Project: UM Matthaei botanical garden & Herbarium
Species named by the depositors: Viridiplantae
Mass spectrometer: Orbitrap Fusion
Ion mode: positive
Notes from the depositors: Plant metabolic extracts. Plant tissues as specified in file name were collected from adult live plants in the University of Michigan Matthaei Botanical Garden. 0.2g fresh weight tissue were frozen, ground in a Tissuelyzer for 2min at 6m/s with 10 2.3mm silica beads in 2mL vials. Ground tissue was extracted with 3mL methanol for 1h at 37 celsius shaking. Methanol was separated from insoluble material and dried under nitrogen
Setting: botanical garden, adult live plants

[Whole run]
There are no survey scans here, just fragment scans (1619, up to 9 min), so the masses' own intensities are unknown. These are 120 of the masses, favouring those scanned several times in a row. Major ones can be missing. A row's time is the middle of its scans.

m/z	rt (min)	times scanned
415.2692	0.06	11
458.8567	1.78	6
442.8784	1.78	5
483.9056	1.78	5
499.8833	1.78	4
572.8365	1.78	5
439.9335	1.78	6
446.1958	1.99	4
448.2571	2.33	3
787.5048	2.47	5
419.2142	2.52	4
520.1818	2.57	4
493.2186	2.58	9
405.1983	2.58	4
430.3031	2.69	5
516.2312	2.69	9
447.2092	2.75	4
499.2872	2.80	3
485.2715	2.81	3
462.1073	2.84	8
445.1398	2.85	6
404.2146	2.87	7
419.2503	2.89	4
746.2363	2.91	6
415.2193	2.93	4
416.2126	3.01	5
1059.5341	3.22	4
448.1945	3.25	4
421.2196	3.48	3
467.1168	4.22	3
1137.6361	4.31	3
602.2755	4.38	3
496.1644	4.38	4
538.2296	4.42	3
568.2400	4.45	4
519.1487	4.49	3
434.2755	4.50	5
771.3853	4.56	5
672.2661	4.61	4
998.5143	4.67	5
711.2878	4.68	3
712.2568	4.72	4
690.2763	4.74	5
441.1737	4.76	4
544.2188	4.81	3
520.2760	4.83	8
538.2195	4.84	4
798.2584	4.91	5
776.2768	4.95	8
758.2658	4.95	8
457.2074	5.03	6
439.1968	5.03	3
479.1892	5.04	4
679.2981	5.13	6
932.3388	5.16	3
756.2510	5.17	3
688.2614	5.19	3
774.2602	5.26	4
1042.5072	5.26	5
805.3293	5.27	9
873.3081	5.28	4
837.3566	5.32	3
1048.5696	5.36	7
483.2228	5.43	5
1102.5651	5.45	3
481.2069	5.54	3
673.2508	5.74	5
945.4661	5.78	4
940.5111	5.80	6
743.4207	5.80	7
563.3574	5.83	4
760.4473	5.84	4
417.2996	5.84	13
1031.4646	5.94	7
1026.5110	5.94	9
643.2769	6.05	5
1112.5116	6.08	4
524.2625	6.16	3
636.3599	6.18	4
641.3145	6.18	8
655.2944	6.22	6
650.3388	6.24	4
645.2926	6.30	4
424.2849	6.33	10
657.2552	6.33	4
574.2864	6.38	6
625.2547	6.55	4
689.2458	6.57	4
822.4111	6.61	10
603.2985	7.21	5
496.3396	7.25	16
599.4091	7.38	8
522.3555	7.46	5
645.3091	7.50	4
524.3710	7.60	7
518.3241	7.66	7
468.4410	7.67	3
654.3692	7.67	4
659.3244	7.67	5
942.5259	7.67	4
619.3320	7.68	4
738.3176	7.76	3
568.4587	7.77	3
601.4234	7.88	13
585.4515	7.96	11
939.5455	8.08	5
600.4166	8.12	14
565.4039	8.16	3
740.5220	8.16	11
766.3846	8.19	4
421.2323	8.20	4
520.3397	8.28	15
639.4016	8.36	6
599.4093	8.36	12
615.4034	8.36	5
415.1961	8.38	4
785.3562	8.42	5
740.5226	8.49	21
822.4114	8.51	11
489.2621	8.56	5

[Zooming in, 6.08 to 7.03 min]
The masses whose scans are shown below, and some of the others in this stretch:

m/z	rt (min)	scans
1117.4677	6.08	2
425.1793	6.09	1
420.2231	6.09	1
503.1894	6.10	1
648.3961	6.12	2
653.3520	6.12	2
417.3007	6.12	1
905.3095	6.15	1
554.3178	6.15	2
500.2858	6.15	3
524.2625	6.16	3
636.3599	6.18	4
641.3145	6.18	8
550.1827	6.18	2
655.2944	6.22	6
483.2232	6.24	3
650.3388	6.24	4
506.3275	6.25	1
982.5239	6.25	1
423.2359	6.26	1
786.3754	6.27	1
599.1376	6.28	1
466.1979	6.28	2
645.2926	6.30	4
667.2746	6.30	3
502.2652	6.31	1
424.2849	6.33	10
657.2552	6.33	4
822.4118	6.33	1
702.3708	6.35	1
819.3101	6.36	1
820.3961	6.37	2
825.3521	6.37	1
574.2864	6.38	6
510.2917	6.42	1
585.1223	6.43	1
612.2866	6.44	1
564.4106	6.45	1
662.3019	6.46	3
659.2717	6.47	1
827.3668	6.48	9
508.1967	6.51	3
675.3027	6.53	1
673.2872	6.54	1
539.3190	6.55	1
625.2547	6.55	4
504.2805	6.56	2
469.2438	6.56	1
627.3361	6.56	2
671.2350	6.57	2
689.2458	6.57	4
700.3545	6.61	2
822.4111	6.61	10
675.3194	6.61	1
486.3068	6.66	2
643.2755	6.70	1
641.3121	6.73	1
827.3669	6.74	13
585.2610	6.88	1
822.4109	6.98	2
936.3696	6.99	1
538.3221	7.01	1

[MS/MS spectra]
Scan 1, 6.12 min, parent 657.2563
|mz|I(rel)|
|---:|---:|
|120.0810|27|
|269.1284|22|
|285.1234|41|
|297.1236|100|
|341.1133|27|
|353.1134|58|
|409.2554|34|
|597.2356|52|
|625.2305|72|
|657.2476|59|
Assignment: Mass differences fit CH4O to 625.2305, C2H4O2 to 597.2356. Low-mass fragments fit 120.0810 C8H10N+. No confident formula. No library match.

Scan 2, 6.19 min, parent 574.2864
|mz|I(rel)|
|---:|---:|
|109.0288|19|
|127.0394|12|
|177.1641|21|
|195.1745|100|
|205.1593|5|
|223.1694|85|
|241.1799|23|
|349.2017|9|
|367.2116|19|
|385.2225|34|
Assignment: Ion formula probably C27H44NO12+. Confidence 0.81.
Peaks:
109.0288 C6H5O2+
127.0394 C6H7O3+
177.1641 C13H21+
195.1745 C13H23O+
205.1593 C14H21O+
223.1694 C14H23O2+
241.1799 C14H25O3+
349.2017 C20H29O5+
367.2116 C20H31O6+
385.2225 C20H33O7+ (C7H11NO5 lost)

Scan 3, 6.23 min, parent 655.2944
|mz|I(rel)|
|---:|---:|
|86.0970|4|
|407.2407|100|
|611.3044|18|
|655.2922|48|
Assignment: Ion formula probably C30H48NaO14+. Confidence 0.81.
Peaks:
407.2407 C21H36NaO6+
611.3044 C29H48NaO12+ (CO2 lost)
655.2922 precursor

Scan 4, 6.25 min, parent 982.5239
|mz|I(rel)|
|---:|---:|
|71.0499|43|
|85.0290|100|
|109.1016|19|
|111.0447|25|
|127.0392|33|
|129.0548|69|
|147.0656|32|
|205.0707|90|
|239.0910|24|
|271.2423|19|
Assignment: [M+NH4]+ of C46H76O21; a weak lead is C=CC(C)(CCC=C(C)CCC=C(C)CCC=C(C)COC1OC(COC(C)=O)C(OC2OC(C)C(O)C(O)C2O)C(O)C1O)OC1OC(CO)C(OC2OC(C)C(O)C(O)C2O)C(O)C1O or something close to it. Confidence 0.51. Likely class: Prenol lipids.
Candidates for C46H76O21 [M+NH4]+, with the chance of each:
C=CC(C)(CCC=C(C)CCC=C(C)CCC=C(C)COC1OC(COC(C)=O)C(OC2OC(C)C(O)C(O)C2O)C(O)C1O)OC1OC(CO)C(OC2OC(C)C(O)C(O)C2O)C(O)C1O, p=0.22
not listed, p=0.78
Peaks:
71.0499 C4H7O+
85.0290 C4H5O2+
109.1016 C8H13+
111.0447 C6H7O2+
127.0392 C6H7O3+
129.0548 C6H9O3+
147.0656 C6H11O4+
205.0707 C8H13O6+
239.0910 C12H15O5+
271.2423 C20H31+

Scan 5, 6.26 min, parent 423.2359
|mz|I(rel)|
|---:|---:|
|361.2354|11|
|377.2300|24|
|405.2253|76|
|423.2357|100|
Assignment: Ion C21H36NaO7+, likely [M+Na]+ of C21H36O7; structure open. Confidence 0.86.
Peaks:
361.2354 C20H34NaO4+ (CH2O3 lost)
377.2300 C20H34NaO5+ (CH2O2 lost)
405.2253 C21H34NaO6+ (H2O lost)
423.2357 precursor

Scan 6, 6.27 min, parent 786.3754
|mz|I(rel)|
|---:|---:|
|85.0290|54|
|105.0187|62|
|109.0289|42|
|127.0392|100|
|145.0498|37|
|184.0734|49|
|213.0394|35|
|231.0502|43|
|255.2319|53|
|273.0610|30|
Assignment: Low-mass fragments fit 145.0498 C6H9O4+, 127.0392 C6H7O3+, 109.0289 C6H5O2+, 105.0187 C3H5O4+, 85.0290 C4H5O2+. No confident formula. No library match.

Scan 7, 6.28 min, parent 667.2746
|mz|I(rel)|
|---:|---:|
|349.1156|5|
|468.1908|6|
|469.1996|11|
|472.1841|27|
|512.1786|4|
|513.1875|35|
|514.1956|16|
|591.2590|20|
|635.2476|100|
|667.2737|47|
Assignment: Ion C35H40N4NaO8+, likely [M+Na]+ of C35H40N4O8; structure open. Confidence 0.95. Likely class: Tetrapyrroles and derivatives.
Candidates for C35H40N4O8 [M+Na]+, with the chance of each:
C=CC1=C(C)C(Cc2[nH]c(C3c4[nH]c(Cc5[nH]c(C=O)c(C)c5CCO)c(C)c4C(=O)C3C(=O)OC)c(CCC(=O)O)c2C)NC1=O, p=0.25
not listed, p=0.75
Peaks:
472.1841 C25H27N3NaO5+ (C10H13NO3 lost)
512.1786 C27H27N3NaO6+ (C8H13NO2 lost)
514.1956 C27H29N3NaO6+ (C8H11NO2 lost)
635.2476 C34H36N4NaO7+ (CH4O lost)
667.2737 precursor

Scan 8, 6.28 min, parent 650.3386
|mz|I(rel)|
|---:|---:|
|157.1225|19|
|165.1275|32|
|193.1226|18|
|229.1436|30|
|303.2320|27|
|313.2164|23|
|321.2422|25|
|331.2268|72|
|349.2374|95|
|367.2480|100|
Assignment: Ion C30H52NO14+, likely [M+NH4]+ of C30H48O14; structure open. Confidence 0.80.
Peaks:
157.1225 C9H17O2+
165.1275 C11H17O+
193.1226 C12H17O2+
229.1436 C12H21O4+
303.2320 C20H31O2+
313.2164 C21H29O2+
321.2422 C20H33O3+
331.2268 C21H31O3+
349.2374 C21H33O4+
367.2480 C21H35O5+

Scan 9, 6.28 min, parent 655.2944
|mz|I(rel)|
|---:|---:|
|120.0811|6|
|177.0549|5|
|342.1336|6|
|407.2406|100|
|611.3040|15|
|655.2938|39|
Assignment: Comes out with scan 8, and the two masses fit one molecule, C30H48O14, as [M+NH4]+ there and [M+Na]+ here. That would make the ion C30H48NaO14+.
Peaks:
177.0549 C10H9O3+
407.2406 C21H36NaO6+
611.3040 C29H48NaO12+ (CO2 lost)
655.2938 precursor

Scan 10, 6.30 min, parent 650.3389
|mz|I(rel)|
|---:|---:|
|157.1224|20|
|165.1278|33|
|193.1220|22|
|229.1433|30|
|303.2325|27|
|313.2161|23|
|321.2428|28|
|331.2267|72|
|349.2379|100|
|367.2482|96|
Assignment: Ion C30H52NO14+, likely [M+NH4]+ of C30H48O14; structure open. Confidence 0.80.
Peaks:
157.1224 C9H17O2+
165.1278 C11H17O+
193.1220 C12H17O2+
229.1433 C12H21O4+
303.2325 C20H31O2+
313.2161 C21H29O2+
321.2428 C20H33O3+
331.2267 C21H31O3+
349.2379 C21H33O4+
367.2482 C21H35O5+

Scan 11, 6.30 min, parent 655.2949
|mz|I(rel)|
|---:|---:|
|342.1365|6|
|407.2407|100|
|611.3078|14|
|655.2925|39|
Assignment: Appears at about the same time as scan 8, and the two masses fit one molecule, C30H48O14, as [M+NH4]+ there and [M+Na]+ here. That would make the ion C30H48NaO14+.
Peaks:
407.2407 C21H36NaO6+
655.2925 precursor

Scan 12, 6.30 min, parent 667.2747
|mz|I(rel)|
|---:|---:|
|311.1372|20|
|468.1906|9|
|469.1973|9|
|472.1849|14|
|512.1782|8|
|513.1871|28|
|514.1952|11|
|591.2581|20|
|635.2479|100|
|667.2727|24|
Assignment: Ion C35H40N4NaO8+, likely [M+Na]+ of C35H40N4O8; structure open. Confidence 0.95. Likely class: Tetrapyrroles and derivatives.
Candidates for C35H40N4O8 [M+Na]+, with the chance of each:
C=CC1=C(C)C(Cc2[nH]c(C3c4[nH]c(Cc5[nH]c(C=O)c(C)c5CCO)c(C)c4C(=O)C3C(=O)OC)c(CCC(=O)O)c2C)NC1=O, p=0.25
not listed, p=0.75
Peaks:
311.1372 C16H20N2NaO3+
472.1849 C25H27N3NaO5+ (C10H13NO3 lost)
512.1782 C27H27N3NaO6+ (C8H13NO2 lost)
514.1952 C27H29N3NaO6+ (C8H11NO2 lost)
591.2581 C33H36N4NaO5+ (C2H4O3 lost)
635.2479 C34H36N4NaO7+ (CH4O lost)
667.2727 precursor

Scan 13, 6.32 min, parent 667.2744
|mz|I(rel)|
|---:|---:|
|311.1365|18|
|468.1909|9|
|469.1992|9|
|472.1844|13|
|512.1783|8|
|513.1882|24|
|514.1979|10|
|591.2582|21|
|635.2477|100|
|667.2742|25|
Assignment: Ion C35H40N4NaO8+, likely [M+Na]+ of C35H40N4O8; structure open. Confidence 0.95. Likely class: Tetrapyrroles and derivatives.
Candidates for C35H40N4O8 [M+Na]+, with the chance of each:
C=CC1=C(C)C(Cc2[nH]c(C3c4[nH]c(Cc5[nH]c(C=O)c(C)c5CCO)c(C)c4C(=O)C3C(=O)OC)c(CCC(=O)O)c2C)NC1=O, p=0.25
not listed, p=0.75
Peaks:
472.1844 C25H27N3NaO5+ (C10H13NO3 lost)
512.1783 C27H27N3NaO6+ (C8H13NO2 lost)
513.1882 C29H30NaO7+ (C6H10N4O lost)
591.2582 C33H36N4NaO5+ (C2H4O3 lost)
635.2477 C34H36N4NaO7+ (CH4O lost)
667.2742 precursor

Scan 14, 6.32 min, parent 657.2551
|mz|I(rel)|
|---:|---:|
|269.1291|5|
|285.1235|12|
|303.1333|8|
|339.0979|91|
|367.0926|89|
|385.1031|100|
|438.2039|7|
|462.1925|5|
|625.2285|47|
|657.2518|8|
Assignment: Ion formula probably C35H37N4O9+. Confidence 0.77. Likely class: Tetrapyrroles and derivatives.
Peaks:
269.1291 C16H17N2O2+
285.1235 C16H17N2O3+
303.1333 C16H19N2O4+
339.0979 C18H15N2O5+
367.0926 C19H15N2O6+
385.1031 C19H17N2O7+
438.2039 C24H28N3O5+
462.1925 C27H28NO6+ (C8H9N3O3 lost)
625.2285 C34H33N4O8+ (CH4O lost)
657.2518 precursor

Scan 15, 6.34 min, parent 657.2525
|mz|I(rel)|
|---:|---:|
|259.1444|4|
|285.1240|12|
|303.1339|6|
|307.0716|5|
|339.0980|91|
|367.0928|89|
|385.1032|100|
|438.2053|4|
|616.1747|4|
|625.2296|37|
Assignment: Ion formula probably C35H37N4O9+. Confidence 0.77. Likely class: Tetrapyrroles and derivatives.
Peaks:
259.1444 C15H19N2O2+
285.1240 C16H17N2O3+
303.1339 C16H19N2O4+
307.0716 C17H11N2O4+
339.0980 C18H15N2O5+
367.0928 C19H15N2O6+
385.1032 C19H17N2O7+
625.2296 C34H33N4O8+ (CH4O lost)

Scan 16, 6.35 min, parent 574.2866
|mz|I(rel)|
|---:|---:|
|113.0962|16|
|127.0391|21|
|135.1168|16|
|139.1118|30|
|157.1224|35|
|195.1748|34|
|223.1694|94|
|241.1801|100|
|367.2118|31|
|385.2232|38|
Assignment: Ion formula probably C27H44NO12+. Confidence 0.81.
Peaks:
113.0962 C7H13O+
127.0391 C6H7O3+
135.1168 C10H15+
139.1118 C9H15O+
157.1224 C9H17O2+
195.1748 C13H23O+
223.1694 C14H23O2+
241.1801 C14H25O3+
367.2118 C20H31O6+
385.2232 C20H33O7+ (C7H11NO5 lost)

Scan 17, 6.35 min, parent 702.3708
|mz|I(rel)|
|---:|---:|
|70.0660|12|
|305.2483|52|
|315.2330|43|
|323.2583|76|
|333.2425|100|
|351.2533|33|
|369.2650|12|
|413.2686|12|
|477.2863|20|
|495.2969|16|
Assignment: Ranked ion formulas (unconfirmed): C34H56NO14+ 0.51. If C34H56NO14+: peaks explained: 495.2969 C27H43O8+, 477.2863 C27H41O7+, 413.2686 C26H37O4+, 369.2650 C21H37O5+, 351.2533 C21H35O4+, 333.2425 C21H33O3+, 323.2583 C20H35O3+, 315.2330 C21H31O2+, 305.2483 C20H33O2+. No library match.

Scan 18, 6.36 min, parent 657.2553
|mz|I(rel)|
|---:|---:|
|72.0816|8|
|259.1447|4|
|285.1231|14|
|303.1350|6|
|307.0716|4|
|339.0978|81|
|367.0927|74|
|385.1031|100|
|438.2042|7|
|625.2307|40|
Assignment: Ion formula probably C35H37N4O9+. Confidence 0.77. Likely class: Tetrapyrroles and derivatives.
Peaks:
72.0816 C4H10N+
259.1447 C15H19N2O2+
285.1231 C16H17N2O3+
303.1350 C16H19N2O4+
307.0716 C17H11N2O4+
339.0978 C18H15N2O5+
367.0927 C19H15N2O6+
385.1031 C19H17N2O7+
438.2042 C24H28N3O5+
625.2307 C34H33N4O8+ (CH4O lost)

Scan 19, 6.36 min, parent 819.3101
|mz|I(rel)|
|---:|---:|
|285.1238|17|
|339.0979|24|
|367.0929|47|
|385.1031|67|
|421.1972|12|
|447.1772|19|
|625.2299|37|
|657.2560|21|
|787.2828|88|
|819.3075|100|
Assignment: Mass differences fit CH4O to 787.2828, C6H10O5 to 657.2560. No confident formula. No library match.

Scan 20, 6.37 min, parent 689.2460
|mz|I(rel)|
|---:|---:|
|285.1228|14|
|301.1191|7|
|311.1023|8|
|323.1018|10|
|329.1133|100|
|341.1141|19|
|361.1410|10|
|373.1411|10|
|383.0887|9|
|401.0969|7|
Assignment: Ion C35H37N4O11+, likely [M+H]+ of C35H36N4O11; structure open. This scan alone may not settle the call. Confidence 0.72.
Peaks:
285.1228 C16H17N2O3+
301.1191 C16H17N2O4+
311.1023 C17H15N2O4+
323.1018 C18H15N2O4+
329.1133 C17H17N2O5+
341.1141 C18H17N2O5+
361.1410 C18H21N2O6+
373.1411 C19H21N2O6+
383.0887 C19H15N2O7+
401.0969 C19H17N2O8+

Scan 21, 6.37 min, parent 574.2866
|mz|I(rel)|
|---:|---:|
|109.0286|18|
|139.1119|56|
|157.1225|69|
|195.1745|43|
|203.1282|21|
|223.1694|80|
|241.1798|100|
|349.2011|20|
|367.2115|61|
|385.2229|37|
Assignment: Ion formula probably C27H44NO12+. Confidence 0.81.
Peaks:
109.0286 C6H5O2+
139.1119 C9H15O+
157.1225 C9H17O2+
195.1745 C13H23O+
203.1282 C10H19O4+
223.1694 C14H23O2+
241.1798 C14H25O3+
349.2011 C20H29O5+
367.2115 C20H31O6+
385.2229 C20H33O7+ (C7H11NO5 lost)

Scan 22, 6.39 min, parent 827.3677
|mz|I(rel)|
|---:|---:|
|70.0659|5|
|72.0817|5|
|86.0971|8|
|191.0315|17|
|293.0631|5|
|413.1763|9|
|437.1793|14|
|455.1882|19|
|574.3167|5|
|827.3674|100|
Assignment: Low-mass fragments fit 86.0971 C5H12N+, 70.0659 C4H8N+. No confident formula. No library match.

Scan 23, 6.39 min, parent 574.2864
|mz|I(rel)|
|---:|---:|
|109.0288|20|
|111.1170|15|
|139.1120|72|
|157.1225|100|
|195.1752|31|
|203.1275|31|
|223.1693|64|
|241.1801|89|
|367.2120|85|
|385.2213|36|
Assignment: Ion formula probably C27H44NO12+. Confidence 0.81.
Peaks:
109.0288 C6H5O2+
111.1170 C8H15+
139.1120 C9H15O+
157.1225 C9H17O2+
195.1752 C13H23O+
203.1275 C10H19O4+
223.1693 C14H23O2+
241.1801 C14H25O3+
367.2120 C20H31O6+
385.2213 C20H33O7+ (C7H11NO5 lost)

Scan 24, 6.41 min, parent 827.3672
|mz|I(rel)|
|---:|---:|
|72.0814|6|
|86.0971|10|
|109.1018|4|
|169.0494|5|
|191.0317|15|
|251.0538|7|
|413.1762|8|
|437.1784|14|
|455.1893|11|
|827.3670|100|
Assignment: Low-mass fragments fit 109.1018 C8H13+, 86.0971 C5H12N+, 72.0814 C4H10N+. No confident formula. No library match.

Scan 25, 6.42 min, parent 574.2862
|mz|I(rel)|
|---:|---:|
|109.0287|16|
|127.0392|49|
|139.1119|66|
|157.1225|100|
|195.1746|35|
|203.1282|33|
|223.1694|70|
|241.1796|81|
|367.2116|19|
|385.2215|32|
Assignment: Ion formula probably C27H44NO12+. Confidence 0.81.
Peaks:
109.0287 C6H5O2+
127.0392 C6H7O3+
139.1119 C9H15O+
157.1225 C9H17O2+
195.1746 C13H23O+
203.1282 C10H19O4+
223.1694 C14H23O2+
241.1796 C14H25O3+
367.2116 C20H31O6+
385.2215 C20H33O7+ (C7H11NO5 lost)

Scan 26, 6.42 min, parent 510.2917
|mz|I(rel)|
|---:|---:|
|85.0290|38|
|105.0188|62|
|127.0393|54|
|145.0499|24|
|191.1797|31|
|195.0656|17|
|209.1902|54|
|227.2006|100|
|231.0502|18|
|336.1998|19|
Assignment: Low-mass fragments fit 145.0499 C6H9O4+, 127.0393 C6H7O3+, 105.0188 C3H5O4+, 85.0290 C4H5O2+. No confident formula. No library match.

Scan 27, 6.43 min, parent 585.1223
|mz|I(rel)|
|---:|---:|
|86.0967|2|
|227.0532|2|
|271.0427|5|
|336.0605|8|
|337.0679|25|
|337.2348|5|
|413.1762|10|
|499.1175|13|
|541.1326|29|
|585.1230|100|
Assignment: Ion formula probably C26H26NaO14+. This scan alone may not settle the call. Confidence 0.70.
Peaks:
227.0532 C8H12NaO6+
271.0427 C9H12NaO8+
336.0605 C17H13NaO6+•
337.0679 C17H14NaO6+
541.1326 C25H26NaO12+ (CO2 lost)
585.1230 precursor

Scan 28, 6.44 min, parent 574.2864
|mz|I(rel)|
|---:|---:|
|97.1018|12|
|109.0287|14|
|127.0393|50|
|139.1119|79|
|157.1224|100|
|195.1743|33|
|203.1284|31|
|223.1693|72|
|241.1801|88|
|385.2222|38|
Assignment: Ion formula probably C27H44NO12+. Confidence 0.81.
Peaks:
97.1018 C7H13+
109.0287 C6H5O2+
127.0393 C6H7O3+
139.1119 C9H15O+
157.1224 C9H17O2+
195.1743 C13H23O+
203.1284 C10H19O4+
223.1693 C14H23O2+
241.1801 C14H25O3+
385.2222 C20H33O7+ (C7H11NO5 lost)

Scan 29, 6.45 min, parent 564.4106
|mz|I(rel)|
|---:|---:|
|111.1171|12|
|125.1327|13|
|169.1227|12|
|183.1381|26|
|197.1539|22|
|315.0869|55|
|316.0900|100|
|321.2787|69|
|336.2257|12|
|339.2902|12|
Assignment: Low-mass fragments fit 169.1227 C10H17O2+, 125.1327 C9H17+, 111.1171 C8H15+. No confident formula. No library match.

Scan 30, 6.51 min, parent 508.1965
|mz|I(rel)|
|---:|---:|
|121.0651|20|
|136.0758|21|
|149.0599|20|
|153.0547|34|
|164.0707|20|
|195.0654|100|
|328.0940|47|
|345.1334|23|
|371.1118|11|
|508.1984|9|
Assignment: Ion formula probably C28H30NO8+. Confidence 0.71.
Peaks:
121.0651 C8H9O+
136.0758 C8H10NO+
149.0599 C9H9O2+
153.0547 C8H9O3+
164.0707 C9H10NO2+
195.0654 C10H11O4+
328.0940 C18H16O6+•
345.1334 C19H21O6+ (C9H9NO2 lost)
371.1118 C20H19O7+ (C8H11NO lost)
508.1984 precursor

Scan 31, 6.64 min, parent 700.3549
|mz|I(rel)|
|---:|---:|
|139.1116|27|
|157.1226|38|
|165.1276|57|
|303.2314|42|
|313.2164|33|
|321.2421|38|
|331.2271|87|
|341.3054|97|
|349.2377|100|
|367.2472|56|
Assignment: Ranked ion formulas (unconfirmed): C34H54NO14+ 0.55. Top candidate: [M+NH4]+ of C34H50O14. If C34H54NO14+: fragments: 367.2472 C21H35O5+, 349.2377 C21H33O4+, 341.3054 C21H41O3+, 331.2271 C21H31O3+, 321.2421 C20H33O3+, 313.2164 C21H29O2+, 303.2314 C20H31O2+, 165.1276 C11H17O+, 157.1226 C9H17O2+, 139.1116 C9H15O+. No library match.

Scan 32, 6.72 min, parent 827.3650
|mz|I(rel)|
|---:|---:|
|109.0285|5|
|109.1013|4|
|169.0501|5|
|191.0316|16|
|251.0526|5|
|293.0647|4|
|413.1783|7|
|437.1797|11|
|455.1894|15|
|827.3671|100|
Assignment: Low-mass fragments fit 109.1013 C8H13+, 109.0285 C6H5O2+. No confident formula. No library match.

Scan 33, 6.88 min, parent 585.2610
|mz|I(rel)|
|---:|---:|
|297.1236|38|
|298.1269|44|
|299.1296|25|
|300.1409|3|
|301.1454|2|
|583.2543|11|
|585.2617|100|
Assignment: Ranked ion formulas (unconfirmed): C22H41N4O14+ 0.39. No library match.

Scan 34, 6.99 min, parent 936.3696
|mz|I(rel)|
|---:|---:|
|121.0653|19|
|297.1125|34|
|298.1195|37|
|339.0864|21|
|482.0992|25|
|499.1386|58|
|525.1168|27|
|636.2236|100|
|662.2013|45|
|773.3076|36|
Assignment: [M+H]+ of C54H53N3O12; a weak lead is COc1cc(C2Oc3c(OC)cc(C=C(Oc4ccc(C=CC(=O)NCCc5ccc(O)cc5)cc4OC)C(=O)NCCc4ccc(O)cc4)cc3C2C(=O)NCCc2ccc(O)cc2)ccc1O or something close to it. Confidence 0.51.
Candidates for C54H53N3O12 [M+H]+, with the chance of each:
COc1cc(C2Oc3c(OC)cc(C=C(Oc4ccc(C=CC(=O)NCCc5ccc(O)cc5)cc4OC)C(=O)NCCc4ccc(O)cc4)cc3C2C(=O)NCCc2ccc(O)cc2)ccc1O, p=0.38
COc1cc(C=C(Oc2cc3c(cc2OC)C=C(C(=O)NCCc2ccc(O)cc2)C(C(=O)NCCc2ccc(O)cc2)C3c2ccc(O)c(OC)c2)C(=O)NCCc2ccc(O)cc2)ccc1O, p=0.18
not listed, p=0.44
Peaks:
121.0653 C8H9O+
297.1125 C18H17O4+
298.1195 C16H16N3O3+
339.0864 C19H15O6+
499.1386 C29H23O8+
636.2236 C37H34NO9+
773.3076 C45H45N2O10+ (C9H9NO2 lost)

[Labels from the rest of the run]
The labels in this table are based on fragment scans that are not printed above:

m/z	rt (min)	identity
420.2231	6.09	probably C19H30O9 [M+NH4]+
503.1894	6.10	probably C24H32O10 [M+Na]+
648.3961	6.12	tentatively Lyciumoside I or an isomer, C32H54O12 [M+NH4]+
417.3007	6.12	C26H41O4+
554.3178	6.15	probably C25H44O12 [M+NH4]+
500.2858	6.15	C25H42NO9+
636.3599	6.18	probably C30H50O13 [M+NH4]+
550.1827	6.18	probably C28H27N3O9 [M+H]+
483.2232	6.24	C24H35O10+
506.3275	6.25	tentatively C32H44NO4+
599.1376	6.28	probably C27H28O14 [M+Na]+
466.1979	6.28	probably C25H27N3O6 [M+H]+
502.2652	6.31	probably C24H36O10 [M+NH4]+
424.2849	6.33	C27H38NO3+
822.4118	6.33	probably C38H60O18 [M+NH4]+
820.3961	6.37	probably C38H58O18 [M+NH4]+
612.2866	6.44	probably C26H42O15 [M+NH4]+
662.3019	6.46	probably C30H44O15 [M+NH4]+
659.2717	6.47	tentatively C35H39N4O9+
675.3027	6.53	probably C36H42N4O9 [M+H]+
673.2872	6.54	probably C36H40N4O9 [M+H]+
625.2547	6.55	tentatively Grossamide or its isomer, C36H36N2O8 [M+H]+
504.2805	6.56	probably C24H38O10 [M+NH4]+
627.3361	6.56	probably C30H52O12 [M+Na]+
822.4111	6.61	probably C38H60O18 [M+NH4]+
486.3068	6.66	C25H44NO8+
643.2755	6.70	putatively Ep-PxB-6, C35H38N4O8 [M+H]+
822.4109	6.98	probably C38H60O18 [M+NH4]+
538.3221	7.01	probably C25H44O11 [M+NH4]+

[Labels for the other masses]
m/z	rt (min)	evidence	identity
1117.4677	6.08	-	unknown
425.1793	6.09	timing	probably [M+Na]+ of the molecule that gives 420.2231 (C19H30O9)
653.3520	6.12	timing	probably [M+Na]+ of the molecule that gives 648.3961 (tentatively Lyciumoside I or an isomer)
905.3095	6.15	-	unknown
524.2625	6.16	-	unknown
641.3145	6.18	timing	probably [M+Na]+ of the molecule that gives 636.3599 (C30H50O13)
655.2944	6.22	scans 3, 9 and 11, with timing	probably [M+Na]+ of the molecule that gives 650.3388 (C30H48O14)
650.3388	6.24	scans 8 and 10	probably C30H48O14 [M+NH4]+
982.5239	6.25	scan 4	tentatively C=CC(C)(CCC=C(C)CCC=C(C)CCC=C(C)COC1OC(COC(C)=O)C(OC2OC(C)C(O)C(O)C2O)C(O)C1O)OC1OC(CO)C(OC2OC(C)C(O)C(O)C2O)C(O)C1O or an isomer, C46H76O21 [M+NH4]+
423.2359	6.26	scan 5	probably C21H36O7 [M+Na]+
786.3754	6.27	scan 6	unknown
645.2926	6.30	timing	probably [M+H]+ of the molecule that gives 667.2746 (C35H40N4O8)
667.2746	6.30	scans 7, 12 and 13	probably C35H40N4O8 [M+Na]+
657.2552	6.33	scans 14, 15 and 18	tentatively C35H37N4O9+
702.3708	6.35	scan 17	unknown
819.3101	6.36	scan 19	unknown
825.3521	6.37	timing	probably [M+Na]+ of the molecule that gives 820.3961 (C38H58O18)
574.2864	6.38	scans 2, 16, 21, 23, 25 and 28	tentatively C27H44NO12+
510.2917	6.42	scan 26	unknown
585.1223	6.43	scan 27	tentatively C26H26NaO14+
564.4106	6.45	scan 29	unknown
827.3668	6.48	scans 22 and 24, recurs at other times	unknown (perhaps background, or a peak's tail)
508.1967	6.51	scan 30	tentatively C28H30NO8+
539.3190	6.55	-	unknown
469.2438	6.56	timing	probably [M+H-H2O]+ of the molecule that gives 504.2805 (C24H38O10)
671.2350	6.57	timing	probably [M+H-H2O]+ of the molecule that gives 689.2458 (C35H36N4O11)
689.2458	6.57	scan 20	probably C35H36N4O11 [M+H]+
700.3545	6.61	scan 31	unknown
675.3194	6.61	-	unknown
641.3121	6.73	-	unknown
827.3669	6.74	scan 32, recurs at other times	unknown (perhaps background, or a peak's tail)
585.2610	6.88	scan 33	unknown
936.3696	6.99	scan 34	tentatively COc1cc(C2Oc3c(OC)cc(C=C(Oc4ccc(C=CC(=O)NCCc5ccc(O)cc5)cc4OC)C(=O)NCCc4ccc(O)cc4)cc3C2C(=O)NCCc2ccc(O)cc2)ccc1O or an isomer, C54H53N3O12 [M+H]+

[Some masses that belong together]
- At 6.09 min, 2 masses probably come from one molecule, C19H30O9: 420.2231 [M+NH4]+ and 425.1793 [M+Na]+.
- At 6.12 min, 2 masses probably come from one molecule, tentatively Lyciumoside I or an isomer (C32H54O12): 648.3961 [M+NH4]+ and 653.3520 [M+Na]+.
- At 6.18 min, 2 masses probably come from one molecule, C30H50O13: 636.3599 [M+NH4]+ and 641.3145 [M+Na]+.
- At 6.24 min, 2 masses probably come from one molecule, C30H48O14: 650.3388 [M+NH4]+ and 655.2944 [M+Na]+.
- At 6.30 min, 2 masses probably come from one molecule, C35H40N4O8: 667.2746 [M+Na]+ and 645.2926 [M+H]+.
- At 6.37 min, 2 masses probably come from one molecule, C38H58O18: 820.3961 [M+NH4]+ and 825.3521 [M+Na]+.
- At 6.56 min, 2 masses probably come from one molecule, C24H38O10: 504.2805 [M+NH4]+ and 469.2438 [M+H-H2O]+.
- At 6.57 min, 2 masses probably come from one molecule, C35H36N4O11: 689.2458 [M+H]+ and 671.2350 [M+H-H2O]+.